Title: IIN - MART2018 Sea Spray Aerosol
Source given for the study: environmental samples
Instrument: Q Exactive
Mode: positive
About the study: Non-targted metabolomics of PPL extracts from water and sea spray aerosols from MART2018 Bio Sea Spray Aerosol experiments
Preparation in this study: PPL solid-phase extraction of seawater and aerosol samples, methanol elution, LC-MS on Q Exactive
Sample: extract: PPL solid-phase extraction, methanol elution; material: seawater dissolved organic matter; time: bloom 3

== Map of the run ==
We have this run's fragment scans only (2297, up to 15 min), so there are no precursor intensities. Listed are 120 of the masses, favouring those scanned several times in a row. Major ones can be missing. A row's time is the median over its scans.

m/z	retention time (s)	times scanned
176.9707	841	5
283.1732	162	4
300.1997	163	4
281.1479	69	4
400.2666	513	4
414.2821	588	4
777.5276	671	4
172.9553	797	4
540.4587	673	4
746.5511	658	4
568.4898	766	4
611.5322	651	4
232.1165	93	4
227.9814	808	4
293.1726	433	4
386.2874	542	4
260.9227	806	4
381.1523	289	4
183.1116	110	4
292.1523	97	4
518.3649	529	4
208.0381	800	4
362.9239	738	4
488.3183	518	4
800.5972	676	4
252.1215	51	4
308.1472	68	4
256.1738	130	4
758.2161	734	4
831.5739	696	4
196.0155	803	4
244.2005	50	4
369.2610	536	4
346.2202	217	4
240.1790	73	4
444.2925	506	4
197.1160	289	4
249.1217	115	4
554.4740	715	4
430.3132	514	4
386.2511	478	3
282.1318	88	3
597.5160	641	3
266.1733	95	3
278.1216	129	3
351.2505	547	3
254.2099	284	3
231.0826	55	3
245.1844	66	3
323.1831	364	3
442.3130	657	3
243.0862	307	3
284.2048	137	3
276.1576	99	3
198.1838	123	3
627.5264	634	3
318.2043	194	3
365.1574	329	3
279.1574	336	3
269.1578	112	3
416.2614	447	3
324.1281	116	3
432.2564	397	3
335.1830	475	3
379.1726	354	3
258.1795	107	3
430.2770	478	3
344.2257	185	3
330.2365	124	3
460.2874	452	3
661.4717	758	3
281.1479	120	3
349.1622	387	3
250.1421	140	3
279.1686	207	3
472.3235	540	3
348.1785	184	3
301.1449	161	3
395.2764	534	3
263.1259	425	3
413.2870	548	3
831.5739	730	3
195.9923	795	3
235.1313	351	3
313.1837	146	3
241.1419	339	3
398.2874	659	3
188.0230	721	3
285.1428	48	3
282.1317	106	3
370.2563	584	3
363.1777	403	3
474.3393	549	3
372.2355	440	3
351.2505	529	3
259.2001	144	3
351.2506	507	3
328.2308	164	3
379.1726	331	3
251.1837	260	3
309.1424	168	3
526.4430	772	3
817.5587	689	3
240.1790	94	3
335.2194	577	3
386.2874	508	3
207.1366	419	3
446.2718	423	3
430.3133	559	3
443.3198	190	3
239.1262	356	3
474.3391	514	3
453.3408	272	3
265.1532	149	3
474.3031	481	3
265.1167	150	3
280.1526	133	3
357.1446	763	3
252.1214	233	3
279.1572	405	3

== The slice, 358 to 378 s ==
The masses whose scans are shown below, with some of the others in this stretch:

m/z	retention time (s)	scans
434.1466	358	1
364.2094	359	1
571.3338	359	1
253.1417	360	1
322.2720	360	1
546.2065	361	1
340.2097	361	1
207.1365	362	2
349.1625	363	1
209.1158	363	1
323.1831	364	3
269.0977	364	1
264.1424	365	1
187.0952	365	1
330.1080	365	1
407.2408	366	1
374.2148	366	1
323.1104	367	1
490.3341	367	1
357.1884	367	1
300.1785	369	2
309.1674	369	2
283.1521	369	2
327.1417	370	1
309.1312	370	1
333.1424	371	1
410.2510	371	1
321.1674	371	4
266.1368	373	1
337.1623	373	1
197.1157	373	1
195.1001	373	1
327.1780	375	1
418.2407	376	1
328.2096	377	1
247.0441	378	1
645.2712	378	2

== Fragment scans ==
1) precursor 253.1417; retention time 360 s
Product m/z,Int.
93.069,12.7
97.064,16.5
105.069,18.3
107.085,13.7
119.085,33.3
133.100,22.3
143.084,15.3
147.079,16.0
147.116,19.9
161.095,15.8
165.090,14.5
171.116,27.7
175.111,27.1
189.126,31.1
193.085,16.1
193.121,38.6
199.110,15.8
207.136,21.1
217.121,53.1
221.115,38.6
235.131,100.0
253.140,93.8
C14H21O4+; most likely C14H20O4 as [M+H]+. No structure assigned. (p = 0.84).
Peak formulas, by exact mass:
m/z 253.140 precursor
m/z 235.131 C14H19O3+
m/z 221.115 C13H17O3+
m/z 217.121 C14H17O2+
m/z 207.136 C13H19O2+
m/z 199.110 C14H15O+
m/z 193.121 C12H17O2+
m/z 193.085 C11H13O3+
m/z 189.126 C13H17O+
m/z 175.111 C12H15O+
m/z 171.116 C13H15+
m/z 165.090 C10H13O2+
m/z 161.095 C11H13O+
m/z 147.116 C11H15+
m/z 147.079 C10H11O+
m/z 143.084 C11H11+
m/z 133.100 C10H13+
m/z 119.085 C9H11+
m/z 107.085 C8H11+
m/z 105.069 C8H9+
m/z 97.064 C6H9O+
m/z 93.069 C7H9+
Ranked candidates for C14H20O4 [M+H]+:
CC1=COC2OC3(C)CCC4CCCC1C42OO3 9%
CC1CCC2CC(=O)OC3OC4(C)CCC1C23O4 8%
something else 83%

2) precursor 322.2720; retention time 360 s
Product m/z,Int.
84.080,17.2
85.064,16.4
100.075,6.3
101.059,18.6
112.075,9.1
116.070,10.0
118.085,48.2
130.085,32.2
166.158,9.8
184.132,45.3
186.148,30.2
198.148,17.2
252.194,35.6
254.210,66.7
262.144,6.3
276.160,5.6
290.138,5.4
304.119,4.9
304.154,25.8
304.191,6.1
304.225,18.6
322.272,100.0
C20H36NO2+; most likely C20H35NO2 as [M+H]+. No structure assigned. (p = 0.85).
Peak formulas, by exact mass:
m/z 322.272 precursor
m/z 254.210 C15H28NO2+
m/z 252.194 C15H26NO2+
m/z 198.148 C11H20NO2+
m/z 186.148 C10H20NO2+
m/z 184.132 C10H18NO2+
m/z 166.158 C11H20N+
m/z 130.085 C6H12NO2+
m/z 118.085 C5H12NO2+
m/z 116.070 C5H10NO2+
m/z 112.075 C6H10NO+
m/z 101.059 C5H9O2+
m/z 100.075 C5H10NO+
m/z 85.064 C5H9O+
m/z 84.080 C5H10N+

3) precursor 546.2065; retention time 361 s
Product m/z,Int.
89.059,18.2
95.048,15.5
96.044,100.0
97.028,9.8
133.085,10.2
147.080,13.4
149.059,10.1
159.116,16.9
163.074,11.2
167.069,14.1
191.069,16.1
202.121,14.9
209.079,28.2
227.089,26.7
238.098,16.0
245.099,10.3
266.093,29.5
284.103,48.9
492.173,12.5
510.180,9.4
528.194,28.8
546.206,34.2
Fragments with one fitting formula: 167.069 C9H11O3+, 159.116 C12H15+, 133.085 C6H13O3+, 97.028 C5H5O2+, 96.044 C5H6NO+, 95.048 C6H7O+, 89.059 C4H9O2+.

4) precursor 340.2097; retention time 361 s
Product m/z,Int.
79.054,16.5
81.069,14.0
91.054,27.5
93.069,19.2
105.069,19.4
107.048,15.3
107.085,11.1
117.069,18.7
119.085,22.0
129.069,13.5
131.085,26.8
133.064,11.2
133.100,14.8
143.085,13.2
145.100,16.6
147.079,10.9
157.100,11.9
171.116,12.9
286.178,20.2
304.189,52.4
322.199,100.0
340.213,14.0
The ion is C18H30NO5+. (p = 1.00).
Peak formulas, by exact mass:
m/z 340.213 precursor
m/z 322.199 C18H28NO4+
m/z 304.189 C18H26NO3+
m/z 286.178 C18H24NO2+
m/z 171.116 C13H15+
m/z 157.100 C12H13+
m/z 147.079 C10H11O+
m/z 145.100 C11H13+
m/z 143.085 C11H11+
m/z 133.100 C10H13+
m/z 133.064 C9H9O+
m/z 131.085 C10H11+
m/z 129.069 C10H9+
m/z 119.085 C9H11+
m/z 117.069 C9H9+
m/z 107.085 C8H11+
m/z 107.048 C7H7O+
m/z 105.069 C8H9+
m/z 93.069 C7H9+
m/z 91.054 C7H7+
m/z 81.069 C6H9+
m/z 79.054 C6H7+

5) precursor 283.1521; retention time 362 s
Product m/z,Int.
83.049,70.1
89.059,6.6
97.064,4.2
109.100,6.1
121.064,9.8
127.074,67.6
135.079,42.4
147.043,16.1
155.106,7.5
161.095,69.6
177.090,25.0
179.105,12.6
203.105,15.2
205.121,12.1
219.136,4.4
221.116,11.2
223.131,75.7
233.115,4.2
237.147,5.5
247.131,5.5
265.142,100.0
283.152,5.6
The ion is C15H23O5+. (p = 1.00).
Peak formulas, by exact mass:
m/z 283.152 precursor
m/z 265.142 C15H21O4+
m/z 247.131 C15H19O3+
m/z 237.147 C14H21O3+
m/z 233.115 C14H17O3+
m/z 223.131 C13H19O3+
m/z 221.116 C13H17O3+
m/z 219.136 C14H19O2+
m/z 205.121 C13H17O2+
m/z 203.105 C13H15O2+
m/z 179.105 C11H15O2+
m/z 177.090 C11H13O2+
m/z 161.095 C11H13O+
m/z 155.106 C9H15O2+
m/z 147.043 C9H7O2+
m/z 135.079 C9H11O+
m/z 127.074 C7H11O2+
m/z 121.064 C8H9O+
m/z 109.100 C8H13+
m/z 97.064 C6H9O+
m/z 89.059 C4H9O2+
m/z 83.049 C5H7O+

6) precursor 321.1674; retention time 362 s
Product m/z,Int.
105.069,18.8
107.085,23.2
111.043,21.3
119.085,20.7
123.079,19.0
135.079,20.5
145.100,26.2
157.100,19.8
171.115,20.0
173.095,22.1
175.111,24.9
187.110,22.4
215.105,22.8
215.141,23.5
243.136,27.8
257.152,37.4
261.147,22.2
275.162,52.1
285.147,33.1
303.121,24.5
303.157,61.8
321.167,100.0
C18H25O5+; most likely C18H24O5 as [M+H]+. No structure assigned. (p = 0.88).
Peak formulas, by exact mass:
m/z 321.167 precursor
m/z 303.157 C18H23O4+
m/z 285.147 C18H21O3+
m/z 275.162 C17H23O3+
m/z 261.147 C16H21O3+
m/z 257.152 C17H21O2+
m/z 243.136 C16H19O2+
m/z 215.141 C15H19O+
m/z 215.105 C14H15O2+
m/z 187.110 C13H15O+
m/z 175.111 C12H15O+
m/z 173.095 C12H13O+
m/z 171.115 C13H15+
m/z 157.100 C12H13+
m/z 145.100 C11H13+
m/z 135.079 C9H11O+
m/z 123.079 C8H11O+
m/z 119.085 C9H11+
m/z 111.043 C6H7O2+
m/z 107.085 C8H11+
m/z 105.069 C8H9+

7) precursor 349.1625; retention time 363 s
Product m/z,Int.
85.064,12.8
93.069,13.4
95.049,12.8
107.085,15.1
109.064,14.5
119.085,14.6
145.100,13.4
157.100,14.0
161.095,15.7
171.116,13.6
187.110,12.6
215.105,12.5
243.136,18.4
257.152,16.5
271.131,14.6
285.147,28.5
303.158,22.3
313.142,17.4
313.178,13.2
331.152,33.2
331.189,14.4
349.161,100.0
C19H25O6+; most likely C19H24O6 as [M+H]+. No structure assigned. (p = 0.77).
Peak formulas, by exact mass:
m/z 349.161 precursor
m/z 331.152 C19H23O5+
m/z 313.142 C19H21O4+
m/z 303.158 C18H23O4+
m/z 285.147 C18H21O3+
m/z 271.131 C17H19O3+
m/z 257.152 C17H21O2+
m/z 243.136 C16H19O2+
m/z 215.105 C14H15O2+
m/z 187.110 C13H15O+
m/z 171.116 C13H15+
m/z 161.095 C11H13O+
m/z 157.100 C12H13+
m/z 145.100 C11H13+
m/z 119.085 C9H11+
m/z 109.064 C7H9O+
m/z 107.085 C8H11+
m/z 95.049 C6H7O+
m/z 93.069 C7H9+
m/z 85.064 C5H9O+

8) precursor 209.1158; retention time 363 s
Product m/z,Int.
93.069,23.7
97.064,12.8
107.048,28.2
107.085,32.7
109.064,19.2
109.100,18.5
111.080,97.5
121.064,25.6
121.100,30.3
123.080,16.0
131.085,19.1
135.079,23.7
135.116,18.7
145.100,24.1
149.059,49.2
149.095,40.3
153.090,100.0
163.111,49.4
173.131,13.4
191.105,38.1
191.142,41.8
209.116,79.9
The ion is C12H17O3+. (p = 1.00).
Peak formulas, by exact mass:
m/z 209.116 precursor
m/z 191.105 C12H15O2+
m/z 163.111 C11H15O+
m/z 153.090 C9H13O2+
m/z 149.095 C10H13O+
m/z 149.059 C9H9O2+
m/z 145.100 C11H13+
m/z 135.116 C10H15+
m/z 135.079 C9H11O+
m/z 131.085 C10H11+
m/z 123.080 C8H11O+
m/z 121.100 C9H13+
m/z 121.064 C8H9O+
m/z 111.080 C7H11O+
m/z 109.100 C8H13+
m/z 109.064 C7H9O+
m/z 107.085 C8H11+
m/z 107.048 C7H7O+
m/z 97.064 C6H9O+
m/z 93.069 C7H9+

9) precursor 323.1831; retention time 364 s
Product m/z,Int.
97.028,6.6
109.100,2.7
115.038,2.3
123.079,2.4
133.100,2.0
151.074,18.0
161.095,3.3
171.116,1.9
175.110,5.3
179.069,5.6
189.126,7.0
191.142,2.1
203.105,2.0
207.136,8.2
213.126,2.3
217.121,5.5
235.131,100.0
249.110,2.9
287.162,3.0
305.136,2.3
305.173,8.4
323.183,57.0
The ion is C18H27O5+. (p = 1.00).
Peak formulas, by exact mass:
m/z 323.183 precursor
m/z 305.173 C18H25O4+
m/z 235.131 C14H19O3+
m/z 217.121 C14H17O2+
m/z 207.136 C13H19O2+
m/z 189.126 C13H17O+
m/z 179.069 C10H11O3+
m/z 175.110 C12H15O+
m/z 151.074 C9H11O2+
m/z 97.028 C5H5O2+

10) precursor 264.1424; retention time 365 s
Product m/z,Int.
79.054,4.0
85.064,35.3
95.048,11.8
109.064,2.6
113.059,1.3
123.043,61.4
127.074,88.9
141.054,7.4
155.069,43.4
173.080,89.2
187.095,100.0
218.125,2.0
The ion is C11H22NO6+. (p = 1.00).
Peak formulas, by exact mass:
m/z 187.095 C9H15O4+
m/z 173.080 C8H13O4+
m/z 155.069 C8H11O3+
m/z 141.054 C7H9O3+
m/z 127.074 C7H11O2+
m/z 123.043 C7H7O2+
m/z 95.048 C6H7O+
m/z 85.064 C5H9O+

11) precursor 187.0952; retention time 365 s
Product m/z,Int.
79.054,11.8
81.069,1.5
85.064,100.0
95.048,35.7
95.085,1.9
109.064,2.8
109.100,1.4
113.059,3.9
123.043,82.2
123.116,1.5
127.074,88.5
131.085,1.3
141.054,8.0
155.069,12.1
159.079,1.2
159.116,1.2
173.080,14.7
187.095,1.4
The ion is C9H15O4+. (p = 1.00).
Peak formulas, by exact mass:
m/z 187.095 precursor
m/z 173.080 C8H13O4+
m/z 155.069 C8H11O3+
m/z 141.054 C7H9O3+
m/z 127.074 C7H11O2+
m/z 123.043 C7H7O2+
m/z 95.048 C6H7O+
m/z 85.064 C5H9O+
m/z 79.054 C6H7+

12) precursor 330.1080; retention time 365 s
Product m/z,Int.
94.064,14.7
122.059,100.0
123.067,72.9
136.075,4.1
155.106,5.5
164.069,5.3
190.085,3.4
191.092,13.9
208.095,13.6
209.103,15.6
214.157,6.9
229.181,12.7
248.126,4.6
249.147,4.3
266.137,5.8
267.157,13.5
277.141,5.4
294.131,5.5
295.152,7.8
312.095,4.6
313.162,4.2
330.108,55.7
Candidate ion formulas, none certain: C14H21NO6P+ 0.81. Top candidate: [M+H]+ of C14H20NO6P. If C14H21NO6P+: fragments: 248.126 C14H18NO3+, 208.095 C11H14NO3+, 164.069 C9H10NO2+, 155.106 C9H15O2+, 136.075 C8H10NO+, 122.059 C7H8NO+, 94.064 C6H8N+.

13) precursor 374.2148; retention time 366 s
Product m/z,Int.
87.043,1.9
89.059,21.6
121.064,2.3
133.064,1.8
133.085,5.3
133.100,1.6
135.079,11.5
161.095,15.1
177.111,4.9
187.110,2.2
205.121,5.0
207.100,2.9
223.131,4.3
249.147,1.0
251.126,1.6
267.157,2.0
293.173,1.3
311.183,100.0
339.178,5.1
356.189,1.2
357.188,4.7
C18H32NO7+; most likely C18H28O7 as [M+NH4]+. No structure assigned. (p = 0.98).
Peak formulas, by exact mass:
m/z 357.188 C18H29O7+
m/z 339.178 C18H27O6+
m/z 311.183 C17H27O5+
m/z 223.131 C13H19O3+
m/z 205.121 C13H17O2+
m/z 177.111 C8H17O4+
m/z 161.095 C11H13O+
m/z 135.079 C9H11O+
m/z 133.085 C6H13O3+
m/z 89.059 C4H9O2+

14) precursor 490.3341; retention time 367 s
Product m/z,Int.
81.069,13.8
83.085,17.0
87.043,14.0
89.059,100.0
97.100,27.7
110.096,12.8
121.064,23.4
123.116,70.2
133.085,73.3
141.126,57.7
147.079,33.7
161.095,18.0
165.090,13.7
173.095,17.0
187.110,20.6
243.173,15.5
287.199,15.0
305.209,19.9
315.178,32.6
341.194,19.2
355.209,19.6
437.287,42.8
C25H48NO8+; most likely C25H44O8 as [M+NH4]+. No structure assigned. (p = 0.99).
Peak formulas, by exact mass:
m/z 437.287 C25H41O6+
m/z 315.178 C16H27O6+
m/z 243.173 C17H23O+
m/z 187.110 C13H15O+
m/z 173.095 C12H13O+
m/z 165.090 C10H13O2+
m/z 161.095 C11H13O+
m/z 147.079 C10H11O+
m/z 141.126 C9H17O+
m/z 133.085 C6H13O3+
m/z 123.116 C9H15+
m/z 121.064 C8H9O+
m/z 97.100 C7H13+
m/z 89.059 C4H9O2+
m/z 87.043 C4H7O2+
m/z 83.085 C6H11+
m/z 81.069 C6H9+

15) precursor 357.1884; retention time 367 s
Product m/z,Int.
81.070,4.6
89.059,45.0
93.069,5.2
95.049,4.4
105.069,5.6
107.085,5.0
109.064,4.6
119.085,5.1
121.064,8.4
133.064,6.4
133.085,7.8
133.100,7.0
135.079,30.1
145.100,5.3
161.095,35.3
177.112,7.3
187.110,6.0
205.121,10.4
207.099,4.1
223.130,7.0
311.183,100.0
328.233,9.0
Comes out with scan 13, and together they fit one molecule, C18H28O7, as [M+NH4]+ there and [M+H]+ here. That would make the ion C18H29O7+.
Peak formulas, by exact mass:
m/z 311.183 C17H27O5+
m/z 207.099 C12H15O3+
m/z 205.121 C13H17O2+
m/z 187.110 C13H15O+
m/z 177.112 C8H17O4+
m/z 161.095 C11H13O+
m/z 145.100 C11H13+
m/z 135.079 C9H11O+
m/z 133.100 C10H13+
m/z 133.085 C6H13O3+
m/z 133.064 C9H9O+
m/z 121.064 C8H9O+
m/z 119.085 C9H11+
m/z 109.064 C7H9O+
m/z 107.085 C8H11+
m/z 105.069 C8H9+
m/z 95.049 C6H7O+
m/z 93.069 C7H9+
m/z 89.059 C4H9O2+
m/z 81.070 C6H9+

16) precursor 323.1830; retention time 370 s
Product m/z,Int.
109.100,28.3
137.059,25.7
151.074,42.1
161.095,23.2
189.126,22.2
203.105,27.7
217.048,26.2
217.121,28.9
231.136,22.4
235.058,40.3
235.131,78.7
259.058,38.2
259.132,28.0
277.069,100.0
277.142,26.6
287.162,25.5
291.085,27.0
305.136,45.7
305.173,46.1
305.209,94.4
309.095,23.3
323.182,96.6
Best ion formula, uncertain: C18H27O5+. (p = 0.82).
Peak formulas, by exact mass:
m/z 323.182 precursor
m/z 305.173 C18H25O4+
m/z 287.162 C18H23O3+
m/z 277.142 C16H21O4+
m/z 259.132 C16H19O3+
m/z 235.131 C14H19O3+
m/z 231.136 C15H19O2+
m/z 217.121 C14H17O2+
m/z 203.105 C13H15O2+
m/z 189.126 C13H17O+
m/z 161.095 C11H13O+
m/z 151.074 C9H11O2+
m/z 137.059 C8H9O2+
m/z 109.100 C8H13+

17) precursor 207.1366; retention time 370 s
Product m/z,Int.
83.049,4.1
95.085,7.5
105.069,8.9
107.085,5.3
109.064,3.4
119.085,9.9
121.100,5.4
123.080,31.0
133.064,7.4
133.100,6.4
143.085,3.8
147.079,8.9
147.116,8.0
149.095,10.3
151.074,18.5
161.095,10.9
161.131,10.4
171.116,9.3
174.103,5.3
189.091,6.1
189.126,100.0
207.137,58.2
The ion is C13H19O2+. (p = 1.00).
Peak formulas, by exact mass:
m/z 207.137 precursor
m/z 189.126 C13H17O+
m/z 171.116 C13H15+
m/z 161.131 C12H17+
m/z 161.095 C11H13O+
m/z 151.074 C9H11O2+
m/z 149.095 C10H13O+
m/z 147.116 C11H15+
m/z 147.079 C10H11O+
m/z 133.100 C10H13+
m/z 133.064 C9H9O+
m/z 123.080 C8H11O+
m/z 121.100 C9H13+
m/z 119.085 C9H11+
m/z 107.085 C8H11+
m/z 105.069 C8H9+
m/z 95.085 C7H11+
m/z 83.049 C5H7O+

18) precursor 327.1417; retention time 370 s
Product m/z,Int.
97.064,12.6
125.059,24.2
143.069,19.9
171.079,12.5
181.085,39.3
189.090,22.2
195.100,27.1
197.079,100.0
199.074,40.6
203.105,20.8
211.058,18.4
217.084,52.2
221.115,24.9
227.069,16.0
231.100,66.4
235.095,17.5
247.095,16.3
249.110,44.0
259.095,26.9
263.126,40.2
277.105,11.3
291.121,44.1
C16H23O7+; most likely C16H22O7 as [M+H]+. No structure assigned. (p = 0.97).
Peak formulas, by exact mass:
m/z 291.121 C16H19O5+
m/z 277.105 C15H17O5+
m/z 263.126 C15H19O4+
m/z 259.095 C15H15O4+
m/z 249.110 C14H17O4+
m/z 247.095 C14H15O4+
m/z 235.095 C13H15O4+
m/z 231.100 C14H15O3+
m/z 227.069 C14H11O3+
m/z 221.115 C13H17O3+
m/z 217.084 C13H13O3+
m/z 211.058 C10H11O5+
m/z 203.105 C13H15O2+
m/z 199.074 C13H11O2+
m/z 197.079 C10H13O4+
m/z 195.100 C11H15O3+
m/z 189.090 C12H13O2+
m/z 181.085 C10H13O3+
m/z 171.079 C12H11O+
m/z 143.069 C7H11O3+
m/z 125.059 C7H9O2+
m/z 97.064 C6H9O+
Ranked candidates for C16H22O7 [M+H]+:
COC1=C(OC)C(=O)C(CCC(C)(O)CCC(=O)O)=C(C)C1=O (in silico) 13%
Boletunone A, COCC1=CCC2(C)C(O)C3C(C)COC(=O)C3OC2(O)C1=O 4%
something else 83%

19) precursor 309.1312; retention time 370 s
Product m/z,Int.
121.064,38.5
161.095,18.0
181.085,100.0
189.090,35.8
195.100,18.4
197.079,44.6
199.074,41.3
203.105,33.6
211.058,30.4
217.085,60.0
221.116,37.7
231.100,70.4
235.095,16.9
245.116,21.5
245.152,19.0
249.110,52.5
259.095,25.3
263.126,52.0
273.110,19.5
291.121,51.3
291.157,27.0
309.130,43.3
Appears at about the same time as scan 18, and the two masses fit one molecule, C16H22O7, as [M+H]+ there and [M+H-H2O]+ here. So this ion is probably C16H21O6+.
Peak formulas, by exact mass:
m/z 309.130 precursor
m/z 291.121 C16H19O5+
m/z 273.110 C16H17O4+
m/z 263.126 C15H19O4+
m/z 259.095 C15H15O4+
m/z 249.110 C14H17O4+
m/z 245.116 C15H17O3+
m/z 235.095 C13H15O4+
m/z 231.100 C14H15O3+
m/z 221.116 C13H17O3+
m/z 217.085 C13H13O3+
m/z 211.058 C10H11O5+
m/z 203.105 C13H15O2+
m/z 199.074 C13H11O2+
m/z 197.079 C10H13O4+
m/z 195.100 C11H15O3+
m/z 189.090 C12H13O2+
m/z 181.085 C10H13O3+
m/z 161.095 C11H13O+
m/z 121.064 C8H9O+

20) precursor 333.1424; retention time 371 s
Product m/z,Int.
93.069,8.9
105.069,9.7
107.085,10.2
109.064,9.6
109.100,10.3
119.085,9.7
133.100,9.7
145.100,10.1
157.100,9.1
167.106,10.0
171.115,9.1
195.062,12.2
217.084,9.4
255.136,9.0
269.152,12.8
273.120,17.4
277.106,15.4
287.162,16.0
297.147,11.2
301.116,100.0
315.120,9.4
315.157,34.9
C17H21N2O5+; most likely C17H20N2O5 as [M+H]+. No structure assigned. This scan alone may not settle the call. (p = 0.79).
Peak formulas, by exact mass:
m/z 301.116 C16H17N2O4+
m/z 277.106 C15H17O5+
m/z 217.084 C13H13O3+
m/z 171.115 C13H15+
m/z 167.106 C10H15O2+
m/z 157.100 C12H13+
m/z 145.100 C11H13+
m/z 133.100 C10H13+
m/z 119.085 C9H11+
m/z 109.100 C8H13+
m/z 109.064 C7H9O+
m/z 107.085 C8H11+
m/z 105.069 C8H9+
m/z 93.069 C7H9+

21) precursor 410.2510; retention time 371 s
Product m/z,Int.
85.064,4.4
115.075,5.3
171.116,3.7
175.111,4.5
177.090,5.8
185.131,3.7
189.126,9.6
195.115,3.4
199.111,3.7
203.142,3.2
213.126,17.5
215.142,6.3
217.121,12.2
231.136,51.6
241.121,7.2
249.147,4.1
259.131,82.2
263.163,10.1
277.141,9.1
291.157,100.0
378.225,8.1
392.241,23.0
The ion is C22H36NO6+. (p = 0.98). Likely class: Prenol lipids.
Peak formulas, by exact mass:
m/z 392.241 C22H34NO5+
m/z 378.225 C21H32NO5+
m/z 291.157 C17H23O4+
m/z 277.141 C16H21O4+
m/z 263.163 C16H23O3+
m/z 249.147 C15H21O3+
m/z 231.136 C15H19O2+
m/z 217.121 C14H17O2+
m/z 215.142 C15H19O+
m/z 213.126 C15H17O+
m/z 189.126 C13H17O+
m/z 177.090 C11H13O2+
m/z 175.111 C12H15O+
m/z 115.075 C6H11O2+
m/z 85.064 C5H9O+

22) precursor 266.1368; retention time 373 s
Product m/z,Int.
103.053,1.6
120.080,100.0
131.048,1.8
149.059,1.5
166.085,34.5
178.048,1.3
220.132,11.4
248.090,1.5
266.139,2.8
The ion is C14H20NO4+. (p = 1.00).
Peak formulas, by exact mass:
m/z 266.139 precursor
m/z 220.132 C13H18NO2+
m/z 166.085 C9H12NO2+
m/z 120.080 C8H10N+

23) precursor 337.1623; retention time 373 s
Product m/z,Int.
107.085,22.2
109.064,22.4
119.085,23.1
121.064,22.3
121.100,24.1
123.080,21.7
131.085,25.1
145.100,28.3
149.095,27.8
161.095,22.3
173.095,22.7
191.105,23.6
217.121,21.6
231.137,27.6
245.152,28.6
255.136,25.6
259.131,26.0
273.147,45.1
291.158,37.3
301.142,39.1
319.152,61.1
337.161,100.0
The ion is C18H25O6+. (p = 1.00).
Peak formulas, by exact mass:
m/z 337.161 precursor
m/z 319.152 C18H23O5+
m/z 301.142 C18H21O4+
m/z 291.158 C17H23O4+
m/z 273.147 C17H21O3+
m/z 259.131 C16H19O3+
m/z 255.136 C17H19O2+
m/z 245.152 C16H21O2+
m/z 231.137 C15H19O2+
m/z 217.121 C14H17O2+
m/z 191.105 C12H15O2+
m/z 173.095 C12H13O+
m/z 161.095 C11H13O+
m/z 149.095 C10H13O+
m/z 145.100 C11H13+
m/z 131.085 C10H11+
m/z 123.080 C8H11O+
m/z 121.100 C9H13+
m/z 121.064 C8H9O+
m/z 119.085 C9H11+
m/z 109.064 C7H9O+
m/z 107.085 C8H11+

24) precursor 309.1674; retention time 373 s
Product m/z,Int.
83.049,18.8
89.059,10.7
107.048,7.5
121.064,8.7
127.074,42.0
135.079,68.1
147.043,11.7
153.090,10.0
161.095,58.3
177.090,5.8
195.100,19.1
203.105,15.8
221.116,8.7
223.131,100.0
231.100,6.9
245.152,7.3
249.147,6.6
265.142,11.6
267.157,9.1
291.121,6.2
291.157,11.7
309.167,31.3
Best ion formula, uncertain: C17H25O5+. (p = 0.84).
Peak formulas, by exact mass:
m/z 309.167 precursor
m/z 291.157 C17H23O4+
m/z 267.157 C15H23O4+
m/z 265.142 C15H21O4+
m/z 249.147 C15H21O3+
m/z 245.152 C16H21O2+
m/z 231.100 C14H15O3+
m/z 223.131 C13H19O3+
m/z 221.116 C13H17O3+
m/z 203.105 C13H15O2+
m/z 195.100 C11H15O3+
m/z 177.090 C11H13O2+
m/z 161.095 C11H13O+
m/z 153.090 C9H13O2+
m/z 147.043 C9H7O2+
m/z 135.079 C9H11O+
m/z 127.074 C7H11O2+
m/z 121.064 C8H9O+
m/z 107.048 C7H7O+
m/z 83.049 C5H7O+

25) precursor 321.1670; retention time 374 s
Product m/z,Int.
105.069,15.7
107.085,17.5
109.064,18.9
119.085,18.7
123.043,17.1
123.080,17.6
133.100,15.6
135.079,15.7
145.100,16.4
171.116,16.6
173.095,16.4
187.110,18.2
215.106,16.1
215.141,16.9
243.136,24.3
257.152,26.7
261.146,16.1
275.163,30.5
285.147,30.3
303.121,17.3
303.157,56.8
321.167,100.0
C18H25O5+; most likely C18H24O5 as [M+H]+. No structure assigned. (p = 0.87).
Peak formulas, by exact mass:
m/z 321.167 precursor
m/z 303.157 C18H23O4+
m/z 285.147 C18H21O3+
m/z 275.163 C17H23O3+
m/z 261.146 C16H21O3+
m/z 257.152 C17H21O2+
m/z 243.136 C16H19O2+
m/z 215.141 C15H19O+
m/z 215.106 C14H15O2+
m/z 187.110 C13H15O+
m/z 173.095 C12H13O+
m/z 171.116 C13H15+
m/z 145.100 C11H13+
m/z 135.079 C9H11O+
m/z 133.100 C10H13+
m/z 123.080 C8H11O+
m/z 123.043 C7H7O2+
m/z 119.085 C9H11+
m/z 109.064 C7H9O+
m/z 107.085 C8H11+
m/z 105.069 C8H9+

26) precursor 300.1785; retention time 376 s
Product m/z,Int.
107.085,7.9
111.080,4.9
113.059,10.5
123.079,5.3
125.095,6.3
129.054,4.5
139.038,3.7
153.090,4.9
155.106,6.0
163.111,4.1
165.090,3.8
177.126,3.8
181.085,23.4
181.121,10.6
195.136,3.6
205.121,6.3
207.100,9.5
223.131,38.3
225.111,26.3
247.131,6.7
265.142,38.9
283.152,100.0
C15H26NO5+; most likely C15H22O5 as [M+NH4]+. No structure assigned. (p = 0.99).
Peak formulas, by exact mass:
m/z 283.152 C15H23O5+
m/z 265.142 C15H21O4+
m/z 247.131 C15H19O3+
m/z 225.111 C12H17O4+
m/z 223.131 C13H19O3+
m/z 207.100 C12H15O3+
m/z 205.121 C13H17O2+
m/z 181.121 C11H17O2+
m/z 181.085 C10H13O3+
m/z 163.111 C11H15O+
m/z 155.106 C9H15O2+
m/z 153.090 C9H13O2+
m/z 129.054 C6H9O3+
m/z 125.095 C8H13O+
m/z 123.079 C8H11O+
m/z 113.059 C6H9O2+
m/z 111.080 C7H11O+
m/z 107.085 C8H11+

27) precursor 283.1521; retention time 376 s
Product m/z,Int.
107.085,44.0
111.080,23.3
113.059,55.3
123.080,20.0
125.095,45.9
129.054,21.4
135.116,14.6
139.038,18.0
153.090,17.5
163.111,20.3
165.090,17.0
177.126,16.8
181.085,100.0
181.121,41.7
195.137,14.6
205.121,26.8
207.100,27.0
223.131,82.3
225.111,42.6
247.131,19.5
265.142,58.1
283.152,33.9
Appears at about the same time as scan 26, and together they fit one molecule, C15H22O5, as [M+NH4]+ there and [M+H]+ here. So this ion is probably C15H23O5+.
Peak formulas, by exact mass:
m/z 283.152 precursor
m/z 265.142 C15H21O4+
m/z 247.131 C15H19O3+
m/z 225.111 C12H17O4+
m/z 223.131 C13H19O3+
m/z 207.100 C12H15O3+
m/z 205.121 C13H17O2+
m/z 195.137 C12H19O2+
m/z 181.121 C11H17O2+
m/z 181.085 C10H13O3+
m/z 177.126 C12H17O+
m/z 165.090 C10H13O2+
m/z 163.111 C11H15O+
m/z 153.090 C9H13O2+
m/z 139.038 C7H7O3+
m/z 135.116 C10H15+
m/z 129.054 C6H9O3+
m/z 125.095 C8H13O+
m/z 123.080 C8H11O+
m/z 113.059 C6H9O2+
m/z 111.080 C7H11O+
m/z 107.085 C8H11+

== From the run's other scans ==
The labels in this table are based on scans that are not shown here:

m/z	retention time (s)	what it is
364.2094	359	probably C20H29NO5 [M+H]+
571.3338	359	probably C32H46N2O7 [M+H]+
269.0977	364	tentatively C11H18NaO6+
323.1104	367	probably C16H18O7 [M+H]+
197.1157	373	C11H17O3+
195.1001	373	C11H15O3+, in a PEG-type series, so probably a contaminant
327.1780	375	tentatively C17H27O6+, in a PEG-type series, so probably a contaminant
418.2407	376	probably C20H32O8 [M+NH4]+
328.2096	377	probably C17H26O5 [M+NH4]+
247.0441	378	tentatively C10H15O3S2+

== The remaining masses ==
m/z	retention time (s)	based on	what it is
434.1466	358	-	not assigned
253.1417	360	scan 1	probably C14H20O4 [M+H]+
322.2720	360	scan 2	probably C20H35NO2 [M+H]+
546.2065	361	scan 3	not assigned
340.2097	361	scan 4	C18H30NO5+
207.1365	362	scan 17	C13H19O2+
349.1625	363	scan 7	probably C19H24O6 [M+H]+
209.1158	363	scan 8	C12H17O3+
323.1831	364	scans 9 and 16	C18H27O5+
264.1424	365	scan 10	C11H22NO6+
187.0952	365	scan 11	C9H15O4+
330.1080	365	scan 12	not assigned
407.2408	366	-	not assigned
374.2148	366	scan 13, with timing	probably [M+NH4]+ of the molecule that gives 357.1884 (C18H28O7)
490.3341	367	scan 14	probably C25H44O8 [M+NH4]+
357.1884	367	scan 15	probably C18H28O7 [M+H]+
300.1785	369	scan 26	probably C15H22O5 [M+NH4]+
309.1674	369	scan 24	tentatively C17H25O5+
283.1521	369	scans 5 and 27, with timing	probably [M+H]+ of the molecule that gives 300.1785 (C15H22O5)
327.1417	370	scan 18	probably C16H22O7 [M+H]+
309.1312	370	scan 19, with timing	probably [M+H-H2O]+ of the molecule that gives 327.1417 (C16H22O7)
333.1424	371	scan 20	probably C17H20N2O5 [M+H]+
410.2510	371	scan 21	C22H36NO6+
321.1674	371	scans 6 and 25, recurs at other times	probably C18H24O5 [M+H]+ (perhaps background, or a peak's tail)
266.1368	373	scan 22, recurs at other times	C14H20NO4+ (perhaps background, or a peak's tail)
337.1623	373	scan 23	C18H25O6+
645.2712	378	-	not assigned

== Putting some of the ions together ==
- At 367 s, 2 masses probably come from one molecule, C18H28O7: 357.1884 [M+H]+ and 374.2148 [M+NH4]+.
- At 369 s, 2 masses probably come from one molecule, C15H22O5: 300.1785 [M+NH4]+ and 283.1521 [M+H]+.
- At 370 s, 2 masses probably come from one molecule, C16H22O7: 327.1417 [M+H]+ and 309.1312 [M+H-H2O]+.